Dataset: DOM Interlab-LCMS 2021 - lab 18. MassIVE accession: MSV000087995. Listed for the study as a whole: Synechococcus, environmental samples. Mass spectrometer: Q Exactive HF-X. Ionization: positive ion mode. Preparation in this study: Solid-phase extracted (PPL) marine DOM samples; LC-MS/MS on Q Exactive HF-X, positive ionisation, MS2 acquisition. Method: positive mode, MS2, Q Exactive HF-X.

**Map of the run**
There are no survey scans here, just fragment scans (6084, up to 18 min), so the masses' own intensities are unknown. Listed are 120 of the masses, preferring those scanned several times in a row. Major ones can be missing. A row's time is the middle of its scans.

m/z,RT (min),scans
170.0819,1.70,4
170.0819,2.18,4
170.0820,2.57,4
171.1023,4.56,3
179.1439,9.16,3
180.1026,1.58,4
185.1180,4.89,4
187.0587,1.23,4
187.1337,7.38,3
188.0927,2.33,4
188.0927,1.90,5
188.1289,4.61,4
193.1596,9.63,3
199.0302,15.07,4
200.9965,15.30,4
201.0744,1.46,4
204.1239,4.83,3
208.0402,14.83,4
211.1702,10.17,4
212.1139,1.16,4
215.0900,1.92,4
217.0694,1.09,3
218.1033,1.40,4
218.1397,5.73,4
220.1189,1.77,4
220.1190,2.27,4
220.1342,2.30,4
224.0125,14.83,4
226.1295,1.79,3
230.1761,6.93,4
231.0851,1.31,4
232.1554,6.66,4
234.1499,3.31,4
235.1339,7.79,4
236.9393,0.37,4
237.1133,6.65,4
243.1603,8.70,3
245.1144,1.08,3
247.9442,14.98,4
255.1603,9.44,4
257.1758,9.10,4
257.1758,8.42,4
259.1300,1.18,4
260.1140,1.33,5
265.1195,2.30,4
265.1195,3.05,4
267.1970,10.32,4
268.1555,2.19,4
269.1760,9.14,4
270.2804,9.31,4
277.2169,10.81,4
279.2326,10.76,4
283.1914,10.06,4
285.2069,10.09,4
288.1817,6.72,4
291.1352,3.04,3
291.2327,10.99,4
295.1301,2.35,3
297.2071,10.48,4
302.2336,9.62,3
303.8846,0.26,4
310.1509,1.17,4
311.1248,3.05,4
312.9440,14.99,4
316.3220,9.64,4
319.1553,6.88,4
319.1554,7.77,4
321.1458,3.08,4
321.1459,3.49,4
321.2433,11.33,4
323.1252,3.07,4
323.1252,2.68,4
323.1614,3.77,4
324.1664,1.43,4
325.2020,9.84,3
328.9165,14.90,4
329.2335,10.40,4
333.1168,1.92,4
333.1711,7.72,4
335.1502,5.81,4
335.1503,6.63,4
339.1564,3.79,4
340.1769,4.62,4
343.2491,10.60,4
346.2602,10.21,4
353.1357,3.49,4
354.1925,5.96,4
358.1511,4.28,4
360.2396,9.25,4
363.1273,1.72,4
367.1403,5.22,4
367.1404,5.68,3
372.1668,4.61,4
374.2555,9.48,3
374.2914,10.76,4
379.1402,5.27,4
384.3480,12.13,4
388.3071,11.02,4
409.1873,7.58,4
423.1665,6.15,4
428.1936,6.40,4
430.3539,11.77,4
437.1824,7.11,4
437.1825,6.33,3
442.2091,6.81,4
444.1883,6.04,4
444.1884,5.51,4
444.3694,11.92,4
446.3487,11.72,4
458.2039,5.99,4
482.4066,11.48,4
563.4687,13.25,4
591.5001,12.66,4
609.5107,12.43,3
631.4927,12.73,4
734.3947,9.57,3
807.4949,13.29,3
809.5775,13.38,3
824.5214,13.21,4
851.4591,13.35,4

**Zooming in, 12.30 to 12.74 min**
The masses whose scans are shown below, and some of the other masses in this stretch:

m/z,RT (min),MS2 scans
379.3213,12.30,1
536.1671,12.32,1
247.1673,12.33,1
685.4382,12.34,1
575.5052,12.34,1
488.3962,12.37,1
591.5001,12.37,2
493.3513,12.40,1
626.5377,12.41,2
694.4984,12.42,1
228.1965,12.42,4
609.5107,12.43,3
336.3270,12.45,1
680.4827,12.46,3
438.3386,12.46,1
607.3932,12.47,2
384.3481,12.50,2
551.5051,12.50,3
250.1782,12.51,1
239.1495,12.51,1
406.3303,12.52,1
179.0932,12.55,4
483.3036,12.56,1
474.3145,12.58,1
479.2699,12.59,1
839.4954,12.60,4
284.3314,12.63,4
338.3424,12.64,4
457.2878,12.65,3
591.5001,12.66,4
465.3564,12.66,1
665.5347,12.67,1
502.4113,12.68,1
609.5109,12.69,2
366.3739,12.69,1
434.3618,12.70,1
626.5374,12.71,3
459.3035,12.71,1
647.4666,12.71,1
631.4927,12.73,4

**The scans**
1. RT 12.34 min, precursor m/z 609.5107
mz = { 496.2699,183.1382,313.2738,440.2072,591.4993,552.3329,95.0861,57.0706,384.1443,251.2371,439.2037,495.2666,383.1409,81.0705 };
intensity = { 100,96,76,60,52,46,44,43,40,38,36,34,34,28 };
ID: Composition C37H69O6+; not identified further. Class: Glycerolipids.
Peaks: 57.0706: C4H9+; 81.0705: C6H9+; 95.0861: C7H11+; 183.1382: C11H19O2+; 251.2371: C17H31O+; 313.2738: C19H37O3+; 591.4993: C37H67O5+ loss of H2O

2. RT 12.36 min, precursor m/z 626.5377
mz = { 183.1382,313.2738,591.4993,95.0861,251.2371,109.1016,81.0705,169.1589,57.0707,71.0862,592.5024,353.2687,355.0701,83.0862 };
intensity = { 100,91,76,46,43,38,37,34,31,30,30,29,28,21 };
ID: Ion C37H72NO6+, likely [M+NH4]+ of C37H68O6; structure open. Class: Glycerolipids.
Peaks: 57.0707: C4H9+; 71.0862: C5H11+; 81.0705: C6H9+; 83.0862: C6H11+; 95.0861: C7H11+; 109.1016: C8H13+; 169.1589: C11H21O+; 183.1382: C11H19O2+; 251.2371: C17H31O+; 313.2738: C19H37O3+; 353.2687: C21H37O4+; 591.4993: C37H67O5+ loss of H2O + NH3

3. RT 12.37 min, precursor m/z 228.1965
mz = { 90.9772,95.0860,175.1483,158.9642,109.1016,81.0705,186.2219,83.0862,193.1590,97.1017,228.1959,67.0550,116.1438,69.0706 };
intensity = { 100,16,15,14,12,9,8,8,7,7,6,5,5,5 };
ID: Composition C13H26NO2+; not identified further. Much of the strong signal is not assigned to this ion.

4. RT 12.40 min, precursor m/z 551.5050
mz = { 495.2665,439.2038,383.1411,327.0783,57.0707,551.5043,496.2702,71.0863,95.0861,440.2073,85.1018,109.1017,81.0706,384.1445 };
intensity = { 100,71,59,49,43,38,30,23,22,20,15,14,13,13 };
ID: Composition C35H67O4+; not identified further. A better scan would help confirm this. Much of the strong signal is not assigned to this ion.

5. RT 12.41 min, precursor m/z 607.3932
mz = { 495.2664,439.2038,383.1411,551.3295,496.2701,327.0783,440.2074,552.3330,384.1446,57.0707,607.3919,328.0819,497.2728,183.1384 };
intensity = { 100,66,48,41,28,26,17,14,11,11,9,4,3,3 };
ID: Ion C38H56O4P+, likely [M+H]+ of C38H55O4P; structure open. Class: Organic phosphoric acids and derivatives.
Peaks: 57.0707: C4H9+; 327.0783: C18H16O4P+; 383.1411: C22H24O4P+; 439.2038: C26H32O4P+ loss of C12H24; 495.2664: C30H40O4P+ loss of C8H16; 551.3295: C34H48O4P+ loss of C4H8; 607.3919: C38H56O4P+ (precursor)
Ranked candidates for C38H55O4P [M+H]+: CC(C)(C)c1ccc(OP(=O)(Oc2ccc(C(C)(C)C)cc2C(C)(C)C)Oc2ccc(C(C)(C)C)cc2C(C)(C)C)cc1 (in silico): 0.20; none of these: 0.80

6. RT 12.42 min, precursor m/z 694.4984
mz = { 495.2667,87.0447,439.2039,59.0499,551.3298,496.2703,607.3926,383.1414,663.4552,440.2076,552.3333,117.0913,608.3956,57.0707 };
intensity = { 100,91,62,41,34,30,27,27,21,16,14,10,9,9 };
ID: Mass differences fit CH5N to 663.4552. Small ions: 87.0447 C4H7O2+, 59.0499 C3H7O+, 57.0707 C4H9+.

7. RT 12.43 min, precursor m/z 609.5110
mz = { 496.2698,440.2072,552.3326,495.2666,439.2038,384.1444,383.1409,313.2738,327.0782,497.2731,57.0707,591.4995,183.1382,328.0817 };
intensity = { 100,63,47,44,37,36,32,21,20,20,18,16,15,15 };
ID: Comes out with scan 2, and the two masses fit one molecule, C37H68O6, as [M+NH4]+ there and [M+H]+ here. So this ion is probably C37H69O6+.

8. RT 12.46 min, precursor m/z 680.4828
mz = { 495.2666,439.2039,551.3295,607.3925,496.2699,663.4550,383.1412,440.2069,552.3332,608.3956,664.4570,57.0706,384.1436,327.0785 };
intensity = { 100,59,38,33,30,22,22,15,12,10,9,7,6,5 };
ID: [M+NH4]+ of C42H63O4P, probably Tris(2,4-di-tert-butylphenyl)phosphate, CC(C)(C)c1ccc(OP(=O)(Oc2ccc(C(C)(C)C)cc2C(C)(C)C)Oc2ccc(C(C)(C)C)cc2C(C)(C)C)c(C(C)(C)C)c1. Class: Organic phosphoric acids and derivatives.
Peaks: 57.0706: C4H9+ (*C(C)(C)C); 327.0785: C18H16O4P+; 383.1412: C22H24O4P+; 439.2039: C26H32O4P+; 495.2666: C30H40O4P+ loss of C12H27N; 551.3295: C34H48O4P+ loss of C8H19N; 607.3925: C38H56O4P+ loss of C4H11N; 663.4550: C42H64O4P+ loss of NH3
Ranked candidates for C42H63O4P [M+NH4]+: Tris(2,4-di-tert-butylphenyl)phosphate, CC(C)(C)c1ccc(OP(=O)(Oc2ccc(C(C)(C)C)cc2C(C)(C)C)Oc2ccc(C(C)(C)C)cc2C(C)(C)C)c(C(C)(C)C)c1: 0.85; none of these: 0.15

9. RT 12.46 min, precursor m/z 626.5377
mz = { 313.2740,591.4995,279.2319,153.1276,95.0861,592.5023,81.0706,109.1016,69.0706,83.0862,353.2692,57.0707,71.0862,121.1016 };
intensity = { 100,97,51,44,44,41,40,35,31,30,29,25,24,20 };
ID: Best ion formula, uncertain: C37H72NO6+.
Peaks: 57.0707: C4H9+; 69.0706: C5H9+; 71.0862: C5H11+; 81.0706: C6H9+; 83.0862: C6H11+; 95.0861: C7H11+; 109.1016: C8H13+; 121.1016: C9H13+; 153.1276: C10H17O+; 279.2319: C18H31O2+; 313.2740: C19H37O3+; 353.2692: C21H37O4+; 591.4995: C37H67O5+ loss of H2O + NH3

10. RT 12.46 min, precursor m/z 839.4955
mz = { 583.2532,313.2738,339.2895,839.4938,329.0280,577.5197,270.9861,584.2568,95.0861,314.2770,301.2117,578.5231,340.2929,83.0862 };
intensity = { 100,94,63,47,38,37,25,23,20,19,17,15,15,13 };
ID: Small ions: 95.0861 C7H11+, 83.0862 C6H11+.

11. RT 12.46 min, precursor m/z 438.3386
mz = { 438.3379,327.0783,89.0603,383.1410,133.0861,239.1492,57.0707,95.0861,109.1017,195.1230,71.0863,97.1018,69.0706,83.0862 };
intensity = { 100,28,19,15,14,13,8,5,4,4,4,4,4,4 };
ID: Small ions: 109.1017 C8H13+, 97.1018 C7H13+, 95.0861 C7H11+, 89.0603 C4H9O2+, 83.0862 C6H11+, 71.0863 C5H11+, 69.0706 C5H9+, 57.0707 C4H9+.

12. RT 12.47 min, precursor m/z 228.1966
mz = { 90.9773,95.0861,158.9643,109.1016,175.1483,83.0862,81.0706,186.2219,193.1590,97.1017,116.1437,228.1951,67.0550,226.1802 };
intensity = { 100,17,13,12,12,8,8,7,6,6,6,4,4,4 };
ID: Composition C13H26NO2+; not identified further. Much of the strong signal is not assigned to this ion.

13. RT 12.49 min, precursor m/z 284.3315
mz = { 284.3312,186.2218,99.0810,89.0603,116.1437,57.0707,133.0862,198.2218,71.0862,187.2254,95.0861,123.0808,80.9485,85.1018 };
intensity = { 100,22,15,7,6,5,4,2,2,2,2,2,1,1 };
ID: Best ion formula, uncertain: C19H42N+.
Peaks: 57.0707: C4H9+; 71.0862: C5H11+; 85.1018: C6H13+ loss of C13H29N; 116.1437: C7H18N+ loss of C12H24; 186.2218: C12H28N+ loss of C7H14; 198.2218: C13H28N+ loss of C6H14; 284.3312: C19H42N+ (precursor)

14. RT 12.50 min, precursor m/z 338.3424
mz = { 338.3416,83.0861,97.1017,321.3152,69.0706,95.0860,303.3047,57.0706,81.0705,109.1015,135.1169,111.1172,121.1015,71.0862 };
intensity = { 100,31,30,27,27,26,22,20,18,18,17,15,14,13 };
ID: Ion C22H44NO+, likely [M+H]+ of C22H43NO; structure open. Class: Fatty Acyls.
Peaks: 57.0706: C4H9+; 69.0706: C5H9+; 71.0862: C5H11+; 81.0705: C6H9+; 83.0861: C6H11+; 95.0860: C7H11+; 97.1017: C7H13+; 109.1015: C8H13+; 111.1172: C8H15+; 121.1015: C9H13+; 135.1169: C10H15+; 303.3047: C22H39+ loss of H2O + NH3; 321.3152: C22H41O+ loss of NH3; 338.3416: C22H44NO+ (precursor)

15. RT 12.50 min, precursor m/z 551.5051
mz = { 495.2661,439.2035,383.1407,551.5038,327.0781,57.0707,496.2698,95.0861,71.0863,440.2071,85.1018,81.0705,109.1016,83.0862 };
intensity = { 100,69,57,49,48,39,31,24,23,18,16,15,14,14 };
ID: Composition C35H67O4+; not identified further. A better scan would help confirm this.

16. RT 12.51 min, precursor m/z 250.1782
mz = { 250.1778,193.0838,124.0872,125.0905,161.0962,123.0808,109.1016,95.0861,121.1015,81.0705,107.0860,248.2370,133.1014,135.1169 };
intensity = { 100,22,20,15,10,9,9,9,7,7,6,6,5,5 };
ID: Composition C13H25NNaO2+; not identified further. Another ion of the same compound would help confirm this.
Peaks: 81.0705: C6H9+ loss of C7H16NNaO2; 95.0861: C7H11+ loss of C6H14NNaO2; 107.0860: C8H11+; 109.1016: C8H13+ loss of C5H12NNaO2; 121.1015: C9H13+; 123.0808: C8H11O+; 133.1014: C10H13+; 135.1169: C10H15+; 250.1778: C13H25NNaO2+ (precursor)

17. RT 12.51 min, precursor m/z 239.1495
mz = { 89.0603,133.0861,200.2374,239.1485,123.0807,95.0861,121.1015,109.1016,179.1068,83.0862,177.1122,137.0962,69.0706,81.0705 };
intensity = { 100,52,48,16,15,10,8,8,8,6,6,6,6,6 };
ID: [M+H]+ of C10H22O6; a weak lead is pentaethylene glycol, OCCOCCOCCOCCOCCO or something close to it.
Peaks: 69.0706: C5H9+; 81.0705: C6H9+; 83.0862: C6H11+; 89.0603: C4H9O2+ loss of C6H14O4; 95.0861: C7H11+; 109.1016: C8H13+; 121.1015: C9H13+; 123.0807: C8H11O+; 133.0861: C6H13O3+ loss of C4H10O3; 137.0962: C9H13O+; 177.1122: C8H17O4+ loss of C2H6O2; 239.1485: C10H23O6+ (precursor)
Ranked candidates for C10H22O6 [M+H]+: pentaethylene glycol, OCCOCCOCCOCCOCCO: 0.48; none of these: 0.52

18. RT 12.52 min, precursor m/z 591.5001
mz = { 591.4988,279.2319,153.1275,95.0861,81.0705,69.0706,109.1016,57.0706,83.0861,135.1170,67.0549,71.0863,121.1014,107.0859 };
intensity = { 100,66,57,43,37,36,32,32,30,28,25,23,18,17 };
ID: Best ion formula, uncertain: C37H67O5+.
Peaks: 57.0706: C4H9+; 67.0549: C5H7+; 69.0706: C5H9+; 71.0863: C5H11+; 81.0705: C6H9+; 83.0861: C6H11+; 95.0861: C7H11+; 107.0859: C8H11+; 109.1016: C8H13+; 121.1014: C9H13+; 135.1170: C10H15+; 153.1275: C10H17O+; 279.2319: C18H31O2+; 591.4988: C37H67O5+ (precursor)

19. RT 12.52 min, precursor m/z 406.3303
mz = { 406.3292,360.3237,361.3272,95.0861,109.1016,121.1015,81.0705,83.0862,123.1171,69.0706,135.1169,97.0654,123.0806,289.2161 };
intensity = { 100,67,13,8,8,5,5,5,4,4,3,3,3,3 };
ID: Best ion formula, uncertain: C23H45NNaO3+. Another ion of the same compound would help confirm this.
Peaks: 69.0706: C5H9+; 81.0705: C6H9+; 83.0862: C6H11+; 95.0861: C7H11+; 97.0654: C6H9O+; 109.1016: C8H13+; 121.1015: C9H13+; 123.0806: C8H11O+; 123.1171: C9H15+; 135.1169: C10H15+; 289.2161: C17H30NaO2+ loss of C6H15NO; 360.3237: C22H43NNaO+ loss of CH2O2; 406.3292: C23H45NNaO3+ (precursor)

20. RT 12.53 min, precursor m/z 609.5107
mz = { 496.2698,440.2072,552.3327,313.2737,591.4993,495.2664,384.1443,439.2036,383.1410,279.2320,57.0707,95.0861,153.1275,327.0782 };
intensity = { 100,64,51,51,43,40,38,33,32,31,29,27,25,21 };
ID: Appears at about the same time as scan 2, and the two masses fit one molecule, C37H68O6, as [M+NH4]+ there and [M+H]+ here. The ion is then C37H69O6+.

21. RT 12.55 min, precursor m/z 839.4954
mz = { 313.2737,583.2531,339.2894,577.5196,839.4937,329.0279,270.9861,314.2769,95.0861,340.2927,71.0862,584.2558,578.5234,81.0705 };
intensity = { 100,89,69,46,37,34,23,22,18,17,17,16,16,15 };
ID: Small ions: 95.0861 C7H11+, 81.0705 C6H9+, 71.0862 C5H11+.

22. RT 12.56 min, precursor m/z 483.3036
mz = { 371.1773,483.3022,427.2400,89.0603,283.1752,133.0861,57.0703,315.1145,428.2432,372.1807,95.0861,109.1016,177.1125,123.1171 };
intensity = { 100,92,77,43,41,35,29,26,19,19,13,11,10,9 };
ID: Mass differences fit C4H8 to 427.2400. Small ions: 123.1171 C9H15+, 109.1016 C8H13+, 95.0861 C7H11+, 89.0603 C4H9O2+, 57.0703 C4H9+.

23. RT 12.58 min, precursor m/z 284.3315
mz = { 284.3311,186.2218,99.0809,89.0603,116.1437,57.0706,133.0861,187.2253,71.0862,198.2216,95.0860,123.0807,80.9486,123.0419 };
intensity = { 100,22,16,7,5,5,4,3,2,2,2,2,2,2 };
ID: Best ion formula, uncertain: C19H42N+.
Peaks: 57.0706: C4H9+; 71.0862: C5H11+; 116.1437: C7H18N+ loss of C12H24; 186.2218: C12H28N+ loss of C7H14; 198.2216: C13H28N+ loss of C6H14; 284.3311: C19H42N+ (precursor)

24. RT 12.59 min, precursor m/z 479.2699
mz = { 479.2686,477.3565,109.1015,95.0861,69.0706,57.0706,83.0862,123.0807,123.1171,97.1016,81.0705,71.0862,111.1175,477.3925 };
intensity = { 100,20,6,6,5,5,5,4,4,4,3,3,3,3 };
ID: Best ion formula, uncertain: C28H41NaO3P+. Another ion of the same compound would help confirm this.
Peaks: 57.0706: C4H9+; 69.0706: C5H9+; 71.0862: C5H11+; 81.0705: C6H9+; 83.0862: C6H11+; 95.0861: C7H11+; 97.1016: C7H13+; 109.1015: C8H13+; 111.1175: C8H15+; 123.1171: C9H15+; 479.2686: C28H41NaO3P+ (precursor)

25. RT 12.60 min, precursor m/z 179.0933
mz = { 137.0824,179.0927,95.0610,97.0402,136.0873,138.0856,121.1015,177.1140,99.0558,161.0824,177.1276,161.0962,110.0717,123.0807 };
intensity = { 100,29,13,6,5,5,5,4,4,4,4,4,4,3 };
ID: Ion C8H11N4O+, likely [M+H]+ of C8H10N4O; structure open.
Peaks: 95.0610: C5H7N2+ loss of C3H4N2O; 97.0402: C4H5N2O+ loss of C4H6N2; 99.0558: C4H7N2O+ loss of C4H4N2; 136.0873: C7H10N3+ loss of HNCO; 137.0824: C6H9N4+ loss of C2H2O; 161.0824: C8H9N4+ loss of H2O; 179.0927: C8H11N4O+ (precursor)

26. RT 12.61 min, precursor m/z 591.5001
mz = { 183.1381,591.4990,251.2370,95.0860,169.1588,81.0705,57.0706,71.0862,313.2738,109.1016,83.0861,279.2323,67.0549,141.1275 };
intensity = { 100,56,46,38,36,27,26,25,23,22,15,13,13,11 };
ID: Best ion formula, uncertain: C37H67O5+.
Peaks: 57.0706: C4H9+; 67.0549: C5H7+; 71.0862: C5H11+; 81.0705: C6H9+; 83.0861: C6H11+; 95.0860: C7H11+; 109.1016: C8H13+; 141.1275: C9H17O+; 169.1588: C11H21O+; 183.1381: C11H19O2+; 251.2370: C17H31O+; 279.2323: C18H31O2+; 313.2738: C19H37O3+; 591.4990: C37H67O5+ (precursor)

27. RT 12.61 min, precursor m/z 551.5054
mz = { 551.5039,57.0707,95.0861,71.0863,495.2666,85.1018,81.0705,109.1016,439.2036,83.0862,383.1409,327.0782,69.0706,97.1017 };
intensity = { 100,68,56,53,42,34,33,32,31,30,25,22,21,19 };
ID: Composition C35H67O4+; not identified further. Class: Glycerolipids. A better scan would help confirm this.
Peaks: 57.0707: C4H9+; 69.0706: C5H9+; 71.0863: C5H11+; 81.0705: C6H9+; 83.0862: C6H11+; 85.1018: C6H13+; 95.0861: C7H11+; 97.1017: C7H13+; 109.1016: C8H13+; 551.5039: C35H67O4+ (precursor)

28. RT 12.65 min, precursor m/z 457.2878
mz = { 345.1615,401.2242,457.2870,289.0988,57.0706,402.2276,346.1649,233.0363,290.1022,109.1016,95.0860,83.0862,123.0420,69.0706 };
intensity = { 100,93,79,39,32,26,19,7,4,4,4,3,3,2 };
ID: Best ion formula, uncertain: C28H42O3P+.
Peaks: 57.0706: C4H9+; 95.0860: C7H11+; 109.1016: C8H13+; 233.0363: C12H10O3P+; 289.0988: C16H18O3P+ loss of C12H24; 345.1615: C20H26O3P+ loss of C8H16; 401.2242: C24H34O3P+ loss of C4H8; 457.2870: C28H42O3P+ (precursor)
Ranked candidates for C28H41O3P [M+H]+: CC(C)(C)c1cc(C(C)(C)C)c2op(O)oc3c(C(C)(C)C)cc(C(C)(C)C)cc3c2c1: 0.27; none of these: 0.73

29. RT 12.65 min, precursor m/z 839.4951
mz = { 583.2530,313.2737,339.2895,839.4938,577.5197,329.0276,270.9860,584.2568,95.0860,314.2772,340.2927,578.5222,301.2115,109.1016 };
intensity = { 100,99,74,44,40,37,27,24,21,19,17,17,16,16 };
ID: Small ions: 109.1016 C8H13+, 95.0860 C7H11+.

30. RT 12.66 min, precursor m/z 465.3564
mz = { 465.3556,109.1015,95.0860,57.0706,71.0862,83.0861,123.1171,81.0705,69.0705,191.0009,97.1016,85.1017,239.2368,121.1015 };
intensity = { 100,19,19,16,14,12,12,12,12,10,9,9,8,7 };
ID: Small ions: 123.1171 C9H15+, 121.1015 C9H13+, 109.1015 C8H13+, 97.1016 C7H13+, 95.0860 C7H11+, 85.1017 C6H13+, 83.0861 C6H11+, 81.0705 C6H9+, 71.0862 C5H11+, 69.0705 C5H9+, 57.0706 C4H9+. Tentative formulas, best first: C26H50NaO5+, score 0.10.

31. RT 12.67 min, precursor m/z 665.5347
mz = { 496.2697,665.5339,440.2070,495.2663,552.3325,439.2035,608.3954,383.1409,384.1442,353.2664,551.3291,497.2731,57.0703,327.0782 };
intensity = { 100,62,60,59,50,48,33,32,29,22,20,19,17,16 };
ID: Small ions: 57.0703 C4H9+.

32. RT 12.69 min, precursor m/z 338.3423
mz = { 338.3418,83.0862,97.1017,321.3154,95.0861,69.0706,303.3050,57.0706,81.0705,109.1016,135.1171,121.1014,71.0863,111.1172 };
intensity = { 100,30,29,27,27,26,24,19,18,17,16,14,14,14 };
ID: Ion C22H44NO+, likely [M+H]+ of C22H43NO; structure open. Class: Fatty Acyls.
Peaks: 57.0706: C4H9+; 69.0706: C5H9+; 71.0863: C5H11+; 81.0705: C6H9+; 83.0862: C6H11+; 95.0861: C7H11+; 97.1017: C7H13+; 109.1016: C8H13+; 111.1172: C8H15+; 121.1014: C9H13+; 135.1171: C10H15+; 303.3050: C22H39+ loss of H2O + NH3; 321.3154: C22H41O+ loss of NH3; 338.3418: C22H44NO+ (precursor)

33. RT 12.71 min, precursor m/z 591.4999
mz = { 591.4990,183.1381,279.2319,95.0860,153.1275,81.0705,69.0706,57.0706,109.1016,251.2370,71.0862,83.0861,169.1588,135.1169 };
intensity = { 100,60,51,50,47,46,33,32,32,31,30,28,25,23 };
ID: Best ion formula, uncertain: C37H67O5+.
Peaks: 57.0706: C4H9+; 69.0706: C5H9+; 71.0862: C5H11+; 81.0705: C6H9+; 83.0861: C6H11+; 95.0860: C7H11+; 109.1016: C8H13+; 135.1169: C10H15+; 153.1275: C10H17O+; 169.1588: C11H21O+; 183.1381: C11H19O2+; 251.2370: C17H31O+; 279.2319: C18H31O2+; 591.4990: C37H67O5+ (precursor)

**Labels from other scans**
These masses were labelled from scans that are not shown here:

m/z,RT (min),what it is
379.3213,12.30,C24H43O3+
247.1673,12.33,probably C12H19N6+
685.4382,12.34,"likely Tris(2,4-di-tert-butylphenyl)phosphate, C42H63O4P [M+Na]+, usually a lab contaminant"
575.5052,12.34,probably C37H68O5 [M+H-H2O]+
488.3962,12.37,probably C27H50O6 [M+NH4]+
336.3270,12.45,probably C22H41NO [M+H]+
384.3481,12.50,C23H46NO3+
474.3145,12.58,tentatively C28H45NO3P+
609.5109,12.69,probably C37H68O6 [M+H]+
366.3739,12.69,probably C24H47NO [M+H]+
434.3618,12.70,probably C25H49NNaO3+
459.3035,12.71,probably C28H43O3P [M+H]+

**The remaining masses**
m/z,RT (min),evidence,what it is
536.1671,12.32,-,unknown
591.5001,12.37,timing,probably [M+H-H2O]+ of the molecule that gives 626.5377 (C37H68O6)
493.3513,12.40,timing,probably [M+Na]+ of the molecule that gives 488.3962 (C27H50O6)
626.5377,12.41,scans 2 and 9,probably C37H68O6 [M+NH4]+
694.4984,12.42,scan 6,unknown
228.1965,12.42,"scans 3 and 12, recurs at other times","probably C13H26NO2+ (the spectrum may be mixed) (perhaps background, or a peak's tail)"
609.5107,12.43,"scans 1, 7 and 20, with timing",probably [M+H]+ of the molecule that gives 626.5377 (C37H68O6)
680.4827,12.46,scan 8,"likely Tris(2,4-di-tert-butylphenyl)phosphate, C42H63O4P [M+NH4]+, usually a lab contaminant"
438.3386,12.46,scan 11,unknown
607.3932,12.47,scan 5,probably C38H55O4P [M+H]+
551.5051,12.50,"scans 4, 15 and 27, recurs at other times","probably C35H67O4+ (the spectrum may be mixed) (perhaps background, or a peak's tail)"
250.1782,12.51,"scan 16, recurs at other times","probably C13H25NNaO2+ (perhaps background, or a peak's tail)"
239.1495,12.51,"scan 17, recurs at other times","tentatively pentaethylene glycol or an isomer, C10H22O6 [M+H]+, usually a lab contaminant (perhaps background, or a peak's tail)"
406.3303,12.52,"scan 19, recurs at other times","tentatively C23H45NNaO3+ (perhaps background, or a peak's tail)"
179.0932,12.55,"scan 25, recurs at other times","probably C8H10N4O [M+H]+ (perhaps background, or a peak's tail)"
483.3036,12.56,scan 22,unknown
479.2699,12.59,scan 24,tentatively C28H41NaO3P+
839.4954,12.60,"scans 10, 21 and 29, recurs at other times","unknown (perhaps background, or a peak's tail)"
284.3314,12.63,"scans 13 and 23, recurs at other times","tentatively C19H42N+ (perhaps background, or a peak's tail)"
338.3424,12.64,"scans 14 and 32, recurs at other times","probably C22H43NO [M+H]+ (perhaps background, or a peak's tail)"
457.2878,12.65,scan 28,tentatively C28H42O3P+
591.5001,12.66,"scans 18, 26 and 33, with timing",probably [M+H-H2O]+ of the molecule that gives 609.5109 (C37H68O6)
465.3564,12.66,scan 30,unknown
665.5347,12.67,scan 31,unknown
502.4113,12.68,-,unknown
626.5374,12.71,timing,probably [M+NH4]+ of the molecule that gives 609.5109 (C37H68O6)
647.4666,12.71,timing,probably [M+K]+ of the molecule that gives 609.5109 (C37H68O6)
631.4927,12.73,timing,probably [M+Na]+ of the molecule that gives 609.5109 (C37H68O6)

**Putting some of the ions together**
- At 12.37 min, 2 masses probably come from one molecule, C27H50O6: 488.3962 [M+NH4]+ and 493.3513 [M+Na]+.
- At 12.41 min, 3 masses probably come from one molecule, C37H68O6: 626.5377 [M+NH4]+, 609.5107 [M+H]+ and 591.5001 [M+H-H2O]+.
- At 12.69 min, 5 masses probably come from one molecule, C37H68O6: 609.5109 [M+H]+, 631.4927 [M+Na]+, 626.5374 [M+NH4]+, 647.4666 [M+K]+ and 591.5001 [M+H-H2O]+.